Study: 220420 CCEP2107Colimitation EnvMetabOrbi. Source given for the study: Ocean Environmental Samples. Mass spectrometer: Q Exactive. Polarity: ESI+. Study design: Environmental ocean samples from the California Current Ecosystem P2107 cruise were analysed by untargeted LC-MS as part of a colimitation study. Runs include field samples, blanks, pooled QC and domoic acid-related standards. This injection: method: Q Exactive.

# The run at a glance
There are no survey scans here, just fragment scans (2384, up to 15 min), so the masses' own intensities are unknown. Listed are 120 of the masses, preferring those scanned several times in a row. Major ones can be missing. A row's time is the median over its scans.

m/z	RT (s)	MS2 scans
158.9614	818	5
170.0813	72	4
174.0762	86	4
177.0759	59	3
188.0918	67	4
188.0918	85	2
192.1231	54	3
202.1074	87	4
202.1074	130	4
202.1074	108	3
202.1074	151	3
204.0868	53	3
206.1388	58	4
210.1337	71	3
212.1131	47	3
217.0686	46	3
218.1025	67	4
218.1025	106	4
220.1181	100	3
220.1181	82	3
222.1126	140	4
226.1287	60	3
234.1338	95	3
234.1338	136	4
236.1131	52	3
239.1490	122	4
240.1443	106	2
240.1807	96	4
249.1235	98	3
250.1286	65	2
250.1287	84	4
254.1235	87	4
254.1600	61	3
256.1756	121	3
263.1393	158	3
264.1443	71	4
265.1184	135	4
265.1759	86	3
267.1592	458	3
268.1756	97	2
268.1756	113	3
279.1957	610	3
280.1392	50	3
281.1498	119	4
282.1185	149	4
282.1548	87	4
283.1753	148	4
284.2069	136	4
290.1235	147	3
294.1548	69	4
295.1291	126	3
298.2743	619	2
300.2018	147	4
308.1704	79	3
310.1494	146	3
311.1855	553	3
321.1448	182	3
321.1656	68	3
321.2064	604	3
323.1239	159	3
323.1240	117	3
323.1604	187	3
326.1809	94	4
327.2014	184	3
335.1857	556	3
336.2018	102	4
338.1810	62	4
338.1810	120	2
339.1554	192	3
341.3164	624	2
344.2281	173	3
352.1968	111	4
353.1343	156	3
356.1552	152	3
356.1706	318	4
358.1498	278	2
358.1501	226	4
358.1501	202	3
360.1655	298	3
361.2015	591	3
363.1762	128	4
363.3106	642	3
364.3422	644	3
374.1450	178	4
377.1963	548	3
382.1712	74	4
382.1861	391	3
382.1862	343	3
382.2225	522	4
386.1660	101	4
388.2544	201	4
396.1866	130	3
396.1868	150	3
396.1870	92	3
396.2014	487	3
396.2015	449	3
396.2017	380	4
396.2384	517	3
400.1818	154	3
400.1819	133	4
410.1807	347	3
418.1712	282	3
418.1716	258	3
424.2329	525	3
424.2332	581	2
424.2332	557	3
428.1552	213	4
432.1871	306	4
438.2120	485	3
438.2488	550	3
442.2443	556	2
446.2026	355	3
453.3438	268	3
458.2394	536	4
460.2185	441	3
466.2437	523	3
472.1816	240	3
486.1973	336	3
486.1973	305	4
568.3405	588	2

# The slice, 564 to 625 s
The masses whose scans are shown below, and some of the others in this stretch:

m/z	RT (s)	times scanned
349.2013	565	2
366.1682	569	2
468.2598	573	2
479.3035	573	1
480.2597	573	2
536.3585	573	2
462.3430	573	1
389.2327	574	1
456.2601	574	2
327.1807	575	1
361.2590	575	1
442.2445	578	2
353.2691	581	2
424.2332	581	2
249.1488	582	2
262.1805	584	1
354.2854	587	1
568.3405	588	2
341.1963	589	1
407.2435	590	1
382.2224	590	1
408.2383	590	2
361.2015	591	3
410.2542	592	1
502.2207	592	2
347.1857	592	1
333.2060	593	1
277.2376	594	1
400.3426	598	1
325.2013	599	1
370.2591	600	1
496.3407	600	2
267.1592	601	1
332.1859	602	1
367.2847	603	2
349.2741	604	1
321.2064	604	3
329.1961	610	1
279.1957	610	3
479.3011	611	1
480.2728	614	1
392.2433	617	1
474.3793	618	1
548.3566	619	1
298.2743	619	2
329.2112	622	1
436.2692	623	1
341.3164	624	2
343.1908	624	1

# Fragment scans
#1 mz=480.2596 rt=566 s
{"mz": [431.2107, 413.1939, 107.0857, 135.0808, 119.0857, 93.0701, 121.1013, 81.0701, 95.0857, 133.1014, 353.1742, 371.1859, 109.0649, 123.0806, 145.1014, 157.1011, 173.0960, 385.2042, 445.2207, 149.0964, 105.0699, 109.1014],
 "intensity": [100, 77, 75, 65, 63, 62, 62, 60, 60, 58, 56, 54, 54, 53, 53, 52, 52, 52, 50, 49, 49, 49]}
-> Likely formula C25H34O8 ([M+NH4]+, ion C25H38NO8+). Confidence 0.95.
Peaks: 81.0701 C6H9+; 93.0701 C7H9+; 95.0857 C7H11+; 105.0699 C8H9+; 107.0857 C8H11+; 109.0649 C7H9O+; 109.1014 C8H13+; 119.0857 C9H11+; 121.1013 C9H13+; 123.0806 C8H11O+; 133.1014 C10H13+; 135.0808 C9H11O+; 145.1014 C11H13+; 149.0964 C10H13O+; 157.1011 C12H13+; 173.0960 C12H13O+; 353.1742 C22H25O4+; 371.1859 C22H27O5+

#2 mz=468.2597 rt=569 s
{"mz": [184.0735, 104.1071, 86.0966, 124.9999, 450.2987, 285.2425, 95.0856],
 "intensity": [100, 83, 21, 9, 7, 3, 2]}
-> Candidate ion formulas, none certain: C24H38NO8+ 0.61. By mass alone: 104.1071 C5H14NO+, 86.0966 C5H12N+.

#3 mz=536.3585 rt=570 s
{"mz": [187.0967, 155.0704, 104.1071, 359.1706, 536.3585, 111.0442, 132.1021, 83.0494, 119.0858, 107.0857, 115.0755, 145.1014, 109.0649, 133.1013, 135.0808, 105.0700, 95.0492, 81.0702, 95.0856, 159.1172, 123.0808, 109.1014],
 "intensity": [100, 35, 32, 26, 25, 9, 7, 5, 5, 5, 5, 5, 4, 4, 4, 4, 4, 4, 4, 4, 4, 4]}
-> Likely LDGCC 20:5, CCC=CCC=CCC=CCC=CCC=CCCCC(=O)OCC(O)COC(OCC[N+](C)(C)C)C(=O)[O-] or a close isomer (C30H49NO7, [M+H]+). Confidence 0.79.
Peaks: 83.0494 C5H7O+; 104.1071 C5H14NO+; 107.0857 C8H11+; 109.0649 C7H9O+; 111.0442 C6H7O2+; 115.0755 C6H11O2+; 119.0858 C9H11+; 132.1021 C6H14NO2+; 133.1013 C10H13+; 135.0808 C9H11O+; 145.1014 C11H13+; 155.0704 C8H11O3+; 187.0967 C9H15O4+; 536.3585 precursor
Candidates for C30H49NO7 [M+H]+, with the chance of each: LDGCC 20:5, CCC=CCC=CCC=CCC=CCC=CCCCC(=O)OCC(O)COC(OCC[N+](C)(C)C)C(=O)[O-], p=0.27; not listed, p=0.73

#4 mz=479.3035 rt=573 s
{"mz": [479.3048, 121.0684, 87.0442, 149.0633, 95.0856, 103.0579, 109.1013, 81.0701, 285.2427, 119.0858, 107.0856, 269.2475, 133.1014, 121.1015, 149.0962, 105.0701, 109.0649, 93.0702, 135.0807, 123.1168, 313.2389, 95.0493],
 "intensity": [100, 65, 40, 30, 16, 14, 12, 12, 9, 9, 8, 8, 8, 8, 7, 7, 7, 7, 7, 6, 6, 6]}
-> Candidate ion formulas, none certain: C24H47O7S+ 0.79. If right, neutral C24H46O7S, [M+H]+. If C24H47O7S+: assigned product ions: 285.2427 C17H33O3+, 269.2475 C17H33O2+, 149.0962 C10H13O+, 149.0633 C6H13O2S+, 135.0807 C9H11O+, 133.1014 C10H13+, 123.1168 C9H15+, 121.1015 C9H13+, 121.0684 C5H13OS+, 119.0858 C9H11+, 109.1013 C8H13+, 109.0649 C7H9O+, 107.0856 C8H11+, 105.0701 C8H9+, 103.0579 C5H11S+, 95.0856 C7H11+, 95.0493 C6H7O+, 93.0702 C7H9+, 87.0442 C4H7O2+, 81.0701 C6H9+.

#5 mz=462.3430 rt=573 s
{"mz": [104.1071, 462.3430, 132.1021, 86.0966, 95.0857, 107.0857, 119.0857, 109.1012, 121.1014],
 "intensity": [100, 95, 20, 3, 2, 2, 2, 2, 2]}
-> Tentatively LDGCC 14:0, CCCCCCCCCCCCCC(=O)OCC(O)COC(OCC[N+](C)(C)C)C(=O)[O-] or a related isomer (C24H47NO7, [M+H]+). Confidence 0.65.
Peaks: 104.1071 C5H14NO+; 132.1021 C6H14NO2+; 462.3430 precursor
Candidates for C24H47NO7 [M+H]+, with the chance of each: LDGCC 14:0, CCCCCCCCCCCCCC(=O)OCC(O)COC(OCC[N+](C)(C)C)C(=O)[O-], p=0.44; not listed, p=0.56

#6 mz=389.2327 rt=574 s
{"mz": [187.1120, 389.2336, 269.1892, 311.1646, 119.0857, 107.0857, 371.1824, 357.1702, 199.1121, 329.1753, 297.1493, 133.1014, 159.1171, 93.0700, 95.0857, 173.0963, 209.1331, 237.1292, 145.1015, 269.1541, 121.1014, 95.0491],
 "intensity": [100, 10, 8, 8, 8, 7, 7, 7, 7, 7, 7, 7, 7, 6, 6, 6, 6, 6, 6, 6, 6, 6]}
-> Likely formula C23H32O5 ([M+H]+, ion C23H33O5+). Confidence 0.84. Class: Prenol lipids.
Peaks: 93.0700 C7H9+; 95.0491 C6H7O+; 95.0857 C7H11+; 107.0857 C8H11+; 119.0857 C9H11+; 121.1014 C9H13+; 133.1014 C10H13+; 145.1015 C11H13+; 159.1171 C12H15+; 173.0963 C12H13O+; 187.1120 C13H15O+; 199.1121 C14H15O+; 209.1331 C16H17+; 269.1541 C18H21O2+; 311.1646 C20H23O3+; 329.1753 C20H25O4+ loss of C3H8O; 389.2336 precursor

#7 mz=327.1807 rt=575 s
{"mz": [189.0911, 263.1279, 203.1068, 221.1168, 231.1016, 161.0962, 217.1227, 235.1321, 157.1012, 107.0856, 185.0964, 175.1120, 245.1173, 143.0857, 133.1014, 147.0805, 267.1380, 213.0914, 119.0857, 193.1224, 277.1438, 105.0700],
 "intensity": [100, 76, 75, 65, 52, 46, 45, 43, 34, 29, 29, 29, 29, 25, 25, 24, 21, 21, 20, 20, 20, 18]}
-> Likely formula C17H26O6 ([M+H]+, ion C17H27O6+). This scan alone may not settle the call. Confidence 0.91.
Peaks: 105.0700 C8H9+; 107.0856 C8H11+; 119.0857 C9H11+; 133.1014 C10H13+; 143.0857 C11H11+; 147.0805 C10H11O+; 157.1012 C12H13+; 161.0962 C11H13O+; 175.1120 C12H15O+; 193.1224 C12H17O2+; 213.0914 C14H13O2+; 217.1227 C14H17O2+; 221.1168 C13H17O3+; 231.1016 C14H15O3+; 245.1173 C15H17O3+; 263.1279 C15H19O4+; 277.1438 C16H21O4+

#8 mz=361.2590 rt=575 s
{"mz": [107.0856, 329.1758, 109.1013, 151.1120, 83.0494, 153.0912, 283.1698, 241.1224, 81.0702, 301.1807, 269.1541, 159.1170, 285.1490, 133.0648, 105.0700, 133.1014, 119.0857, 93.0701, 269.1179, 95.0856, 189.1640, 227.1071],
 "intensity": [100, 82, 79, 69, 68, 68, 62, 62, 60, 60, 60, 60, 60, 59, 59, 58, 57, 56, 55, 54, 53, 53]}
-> Likely formula C19H36O6 ([M+H]+, ion C19H37O6+). This scan alone may not settle the call. Confidence 0.91.
Peaks: 81.0702 C6H9+; 83.0494 C5H7O+; 93.0701 C7H9+; 95.0856 C7H11+; 105.0700 C8H9+; 107.0856 C8H11+; 109.1013 C8H13+; 119.0857 C9H11+; 133.0648 C9H9O+; 133.1014 C10H13+; 151.1120 C10H15O+; 153.0912 C9H13O2+; 159.1170 C12H15+; 189.1640 C14H21+

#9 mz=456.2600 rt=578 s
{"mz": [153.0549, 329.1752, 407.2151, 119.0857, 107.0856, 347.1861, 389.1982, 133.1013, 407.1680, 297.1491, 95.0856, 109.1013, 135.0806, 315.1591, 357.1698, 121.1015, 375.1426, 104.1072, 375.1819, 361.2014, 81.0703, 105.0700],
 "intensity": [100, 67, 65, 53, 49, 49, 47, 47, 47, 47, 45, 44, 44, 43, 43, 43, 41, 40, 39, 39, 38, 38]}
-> Ion formula C23H38NO8+; adduct and structure open. Confidence 0.98.
Peaks: 81.0703 C6H9+; 95.0856 C7H11+; 105.0700 C8H9+; 107.0856 C8H11+; 109.1013 C8H13+; 119.0857 C9H11+; 121.1015 C9H13+; 133.1013 C10H13+; 135.0806 C9H11O+; 153.0549 C8H9O3+; 329.1752 C20H25O4+; 347.1861 C20H27O5+; 357.1698 C21H25O5+; 361.2014 C21H29O5+

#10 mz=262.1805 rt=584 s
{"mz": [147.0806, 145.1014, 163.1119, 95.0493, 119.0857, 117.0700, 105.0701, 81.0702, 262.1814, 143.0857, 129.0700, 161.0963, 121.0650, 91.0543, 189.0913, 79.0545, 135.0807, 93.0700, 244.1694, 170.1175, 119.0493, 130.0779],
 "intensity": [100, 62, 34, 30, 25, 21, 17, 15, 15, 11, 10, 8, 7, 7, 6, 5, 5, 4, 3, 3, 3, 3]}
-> Ion formula C16H24NO2+; adduct and structure open. Confidence 1.00.
Peaks: 79.0545 C6H7+; 81.0702 C6H9+; 91.0543 C7H7+; 95.0493 C6H7O+; 105.0701 C8H9+; 117.0700 C9H9+; 119.0857 C9H11+; 121.0650 C8H9O+; 129.0700 C10H9+; 135.0807 C9H11O+; 143.0857 C11H11+; 145.1014 C11H13+; 147.0806 C10H11O+; 161.0963 C11H13O+; 163.1119 C11H15O+ loss of C5H9NO; 189.0913 C12H13O2+ loss of C4H11N; 262.1814 precursor

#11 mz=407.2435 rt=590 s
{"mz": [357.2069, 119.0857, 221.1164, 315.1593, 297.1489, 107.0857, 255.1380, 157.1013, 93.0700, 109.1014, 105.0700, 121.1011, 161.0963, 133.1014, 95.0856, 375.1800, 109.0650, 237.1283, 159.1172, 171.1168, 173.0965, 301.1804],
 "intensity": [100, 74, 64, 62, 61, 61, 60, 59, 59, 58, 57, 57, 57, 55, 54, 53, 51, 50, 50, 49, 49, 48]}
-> Likely formula C23H34O6 ([M+H]+, ion C23H35O6+). Confidence 0.87.
Peaks: 93.0700 C7H9+; 95.0856 C7H11+; 105.0700 C8H9+; 107.0857 C8H11+; 109.0650 C7H9O+; 109.1014 C8H13+; 119.0857 C9H11+; 121.1011 C9H13+; 133.1014 C10H13+; 157.1013 C12H13+; 159.1172 C12H15+; 161.0963 C11H13O+; 171.1168 C13H15+; 173.0965 C12H13O+; 301.1804 C19H25O3+; 357.2069 C22H29O4+

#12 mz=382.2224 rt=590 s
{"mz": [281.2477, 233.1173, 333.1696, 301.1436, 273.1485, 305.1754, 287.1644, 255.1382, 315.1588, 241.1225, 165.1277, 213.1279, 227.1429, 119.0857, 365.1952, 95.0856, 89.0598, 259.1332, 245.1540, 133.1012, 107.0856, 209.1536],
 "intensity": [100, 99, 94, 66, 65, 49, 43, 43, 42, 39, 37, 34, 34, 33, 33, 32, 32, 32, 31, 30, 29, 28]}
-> Likely formula C20H28O6 ([M+NH4]+, ion C20H32NO6+). Confidence 0.95.
Peaks: 89.0598 C4H9O2+; 95.0856 C7H11+; 107.0856 C8H11+; 119.0857 C9H11+; 133.1012 C10H13+; 165.1277 C11H17O+; 209.1536 C13H21O2+; 233.1173 C14H17O3+; 245.1540 C16H21O2+; 255.1382 C17H19O2+; 273.1485 C17H21O3+; 287.1644 C18H23O3+; 301.1436 C18H21O4+; 305.1754 C18H25O4+ loss of C2H7NO2; 315.1588 C19H23O4+; 333.1696 C19H25O5+; 365.1952 C20H29O6+ loss of NH3

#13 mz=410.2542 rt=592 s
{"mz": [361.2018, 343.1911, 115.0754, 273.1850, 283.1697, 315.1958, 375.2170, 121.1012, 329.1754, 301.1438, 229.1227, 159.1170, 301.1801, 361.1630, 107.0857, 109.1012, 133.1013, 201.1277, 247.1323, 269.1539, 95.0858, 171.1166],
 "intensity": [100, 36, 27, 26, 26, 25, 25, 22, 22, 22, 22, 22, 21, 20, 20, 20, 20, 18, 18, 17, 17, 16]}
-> Likely formula C22H32O6 ([M+NH4]+, ion C22H36NO6+). Confidence 0.97.
Peaks: 95.0858 C7H11+; 107.0857 C8H11+; 109.1012 C8H13+; 115.0754 C6H11O2+; 121.1012 C9H13+; 133.1013 C10H13+; 159.1170 C12H15+; 171.1166 C13H15+; 201.1277 C14H17O+; 247.1323 C15H19O3+; 273.1850 C18H25O2+; 283.1697 C19H23O2+; 301.1801 C19H25O3+; 315.1958 C20H27O3+; 329.1754 C20H25O4+; 343.1911 C21H27O4+; 361.2018 C21H29O5+; 375.2170 C22H31O5+ loss of H2O + NH3

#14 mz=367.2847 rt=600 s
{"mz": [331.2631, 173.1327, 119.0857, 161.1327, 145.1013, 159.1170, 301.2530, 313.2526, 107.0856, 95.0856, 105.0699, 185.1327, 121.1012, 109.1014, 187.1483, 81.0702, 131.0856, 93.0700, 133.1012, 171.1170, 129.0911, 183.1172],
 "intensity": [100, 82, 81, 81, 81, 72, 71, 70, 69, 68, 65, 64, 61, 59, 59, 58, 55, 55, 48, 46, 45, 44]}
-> Likely formula C22H38O4 ([M+H]+, ion C22H39O4+). Confidence 0.86.
Peaks: 81.0702 C6H9+; 93.0700 C7H9+; 95.0856 C7H11+; 105.0699 C8H9+; 107.0856 C8H11+; 109.1014 C8H13+; 119.0857 C9H11+; 121.1012 C9H13+; 129.0911 C7H13O2+; 131.0856 C10H11+; 133.1012 C10H13+; 145.1013 C11H13+; 159.1170 C12H15+; 161.1327 C12H17+; 171.1170 C13H15+; 173.1327 C13H17+; 183.1172 C14H15+; 185.1327 C14H17+; 187.1483 C14H19+; 301.2530 C21H33O+; 313.2526 C22H33O+ loss of 3 H2O; 331.2631 C22H35O2+ loss of 2 H2O

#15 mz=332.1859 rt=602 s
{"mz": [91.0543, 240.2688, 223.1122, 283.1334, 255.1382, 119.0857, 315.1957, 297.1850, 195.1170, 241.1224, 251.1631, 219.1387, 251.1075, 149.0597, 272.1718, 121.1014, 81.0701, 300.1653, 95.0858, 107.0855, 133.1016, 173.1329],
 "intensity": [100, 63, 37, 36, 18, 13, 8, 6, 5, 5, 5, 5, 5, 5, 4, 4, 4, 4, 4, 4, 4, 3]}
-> Likely formula C19H22O4 ([M+NH4]+, ion C19H26NO4+). Confidence 0.98.
Peaks: 81.0701 C6H9+; 91.0543 C7H7+; 119.0857 C9H11+; 121.1014 C9H13+; 149.0597 C9H9O2+; 195.1170 C15H15+; 219.1387 C14H19O2+; 223.1122 C16H15O+; 241.1224 C16H17O2+ loss of C3H9NO2; 251.1075 C17H15O2+; 255.1382 C17H19O2+ loss of C2H7NO2; 283.1334 C18H19O3+

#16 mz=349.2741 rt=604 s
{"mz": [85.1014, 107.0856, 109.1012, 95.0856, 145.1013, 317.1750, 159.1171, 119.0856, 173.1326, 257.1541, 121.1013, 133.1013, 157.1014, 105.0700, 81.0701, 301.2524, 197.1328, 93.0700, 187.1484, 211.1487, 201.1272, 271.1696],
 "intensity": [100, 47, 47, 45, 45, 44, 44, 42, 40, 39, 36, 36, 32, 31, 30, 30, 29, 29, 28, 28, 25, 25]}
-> Comes out with scan 14, and together they fit one molecule, C22H38O4, as [M+H]+ there and [M+H-H2O]+ here. That would make the ion C22H37O3+.
Peaks: 81.0701 C6H9+; 85.1014 C6H13+; 93.0700 C7H9+; 95.0856 C7H11+; 105.0700 C8H9+; 107.0856 C8H11+; 109.1012 C8H13+; 119.0856 C9H11+; 121.1013 C9H13+; 133.1013 C10H13+; 145.1013 C11H13+; 157.1014 C12H13+; 159.1171 C12H15+; 173.1326 C13H17+; 187.1484 C14H19+; 301.2524 C21H33O+ loss of CH4O2

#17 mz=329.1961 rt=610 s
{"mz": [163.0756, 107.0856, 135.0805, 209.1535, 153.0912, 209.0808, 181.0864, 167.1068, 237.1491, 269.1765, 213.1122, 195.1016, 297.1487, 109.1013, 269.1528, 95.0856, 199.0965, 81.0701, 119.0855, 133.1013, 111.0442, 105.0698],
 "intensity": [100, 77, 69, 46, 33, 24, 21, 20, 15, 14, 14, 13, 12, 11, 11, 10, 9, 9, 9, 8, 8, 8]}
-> Likely formula C17H28O6 ([M+H]+, ion C17H29O6+). Confidence 0.98.
Peaks: 81.0701 C6H9+; 95.0856 C7H11+; 105.0698 C8H9+; 107.0856 C8H11+; 109.1013 C8H13+; 111.0442 C6H7O2+; 119.0855 C9H11+; 133.1013 C10H13+; 135.0805 C9H11O+; 153.0912 C9H13O2+; 163.0756 C10H11O2+; 167.1068 C10H15O2+; 181.0864 C10H13O3+; 195.1016 C11H15O3+; 199.0965 C10H15O4+; 209.1535 C13H21O2+; 213.1122 C11H17O4+; 237.1491 C14H21O3+ loss of C3H8O3

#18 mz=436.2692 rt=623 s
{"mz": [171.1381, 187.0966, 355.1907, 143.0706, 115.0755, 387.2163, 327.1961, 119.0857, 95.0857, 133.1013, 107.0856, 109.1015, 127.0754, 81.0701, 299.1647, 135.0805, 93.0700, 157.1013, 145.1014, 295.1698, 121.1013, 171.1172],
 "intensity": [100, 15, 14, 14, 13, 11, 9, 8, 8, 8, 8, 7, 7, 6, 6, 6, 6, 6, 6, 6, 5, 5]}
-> Ion formula probably C24H38NO6+. Confidence 0.82.
Peaks: 81.0701 C6H9+; 93.0700 C7H9+; 95.0857 C7H11+; 107.0856 C8H11+; 109.1015 C8H13+; 115.0755 C6H11O2+; 119.0857 C9H11+; 121.1013 C9H13+; 127.0754 C7H11O2+; 133.1013 C10H13+; 135.0805 C9H11O+; 143.0706 C7H11O3+; 145.1014 C11H13+; 157.1013 C12H13+; 171.1172 C13H15+; 171.1381 C10H19O2+; 187.0966 C9H15O4+; 327.1961 C21H27O3+; 355.1907 C22H27O4+; 387.2163 C23H31O5+

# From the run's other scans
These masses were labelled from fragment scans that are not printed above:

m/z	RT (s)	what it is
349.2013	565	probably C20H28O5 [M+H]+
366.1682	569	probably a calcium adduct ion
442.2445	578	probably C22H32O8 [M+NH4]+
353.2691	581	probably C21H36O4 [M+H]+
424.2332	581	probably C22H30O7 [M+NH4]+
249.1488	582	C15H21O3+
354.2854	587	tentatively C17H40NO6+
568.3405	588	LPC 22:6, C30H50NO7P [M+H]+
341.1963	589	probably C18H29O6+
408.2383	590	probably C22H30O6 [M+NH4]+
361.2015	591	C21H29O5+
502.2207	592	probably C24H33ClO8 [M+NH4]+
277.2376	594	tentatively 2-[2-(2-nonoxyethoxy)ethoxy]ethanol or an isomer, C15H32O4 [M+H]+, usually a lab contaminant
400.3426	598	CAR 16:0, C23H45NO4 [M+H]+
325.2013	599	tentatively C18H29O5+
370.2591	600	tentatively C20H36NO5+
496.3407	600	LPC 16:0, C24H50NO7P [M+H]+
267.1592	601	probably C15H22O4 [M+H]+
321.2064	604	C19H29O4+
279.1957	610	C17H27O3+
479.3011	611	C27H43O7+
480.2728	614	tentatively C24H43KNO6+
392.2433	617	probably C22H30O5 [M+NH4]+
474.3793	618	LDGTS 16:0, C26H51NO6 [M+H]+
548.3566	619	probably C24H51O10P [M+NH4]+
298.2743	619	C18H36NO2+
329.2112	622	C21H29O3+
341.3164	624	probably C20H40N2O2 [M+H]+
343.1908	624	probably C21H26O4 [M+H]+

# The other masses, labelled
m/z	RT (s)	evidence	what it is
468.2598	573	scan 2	unassigned
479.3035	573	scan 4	unassigned
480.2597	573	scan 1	probably C25H34O8 [M+NH4]+
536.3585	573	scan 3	likely LDGCC 20:5 or an isomer, C30H49NO7 [M+H]+
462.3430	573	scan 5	tentatively LDGCC 14:0 or an isomer, C24H47NO7 [M+H]+
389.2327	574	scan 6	probably C23H32O5 [M+H]+
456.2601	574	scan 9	C23H38NO8+
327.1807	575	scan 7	probably C17H26O6 [M+H]+
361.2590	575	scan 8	probably C19H36O6 [M+H]+
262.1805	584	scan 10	C16H24NO2+
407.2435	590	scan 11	probably C23H34O6 [M+H]+
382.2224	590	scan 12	probably C20H28O6 [M+NH4]+
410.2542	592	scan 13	probably C22H32O6 [M+NH4]+
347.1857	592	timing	probably [M+H-H2O]+ of the molecule that gives 382.2224 (C20H28O6)
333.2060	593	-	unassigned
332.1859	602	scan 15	probably C19H22O4 [M+NH4]+
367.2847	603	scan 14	probably C22H38O4 [M+H]+
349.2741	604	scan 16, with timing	probably [M+H-H2O]+ of the molecule that gives 367.2847 (C22H38O4)
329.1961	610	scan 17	probably C17H28O6 [M+H]+
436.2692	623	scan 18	tentatively C24H38NO6+

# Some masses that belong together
- At 590 s, 2 masses probably come from one molecule, C20H28O6: 382.2224 [M+NH4]+ and 347.1857 [M+H-H2O]+.
- At 603 s, 2 masses probably come from one molecule, C22H38O4: 367.2847 [M+H]+ and 349.2741 [M+H-H2O]+.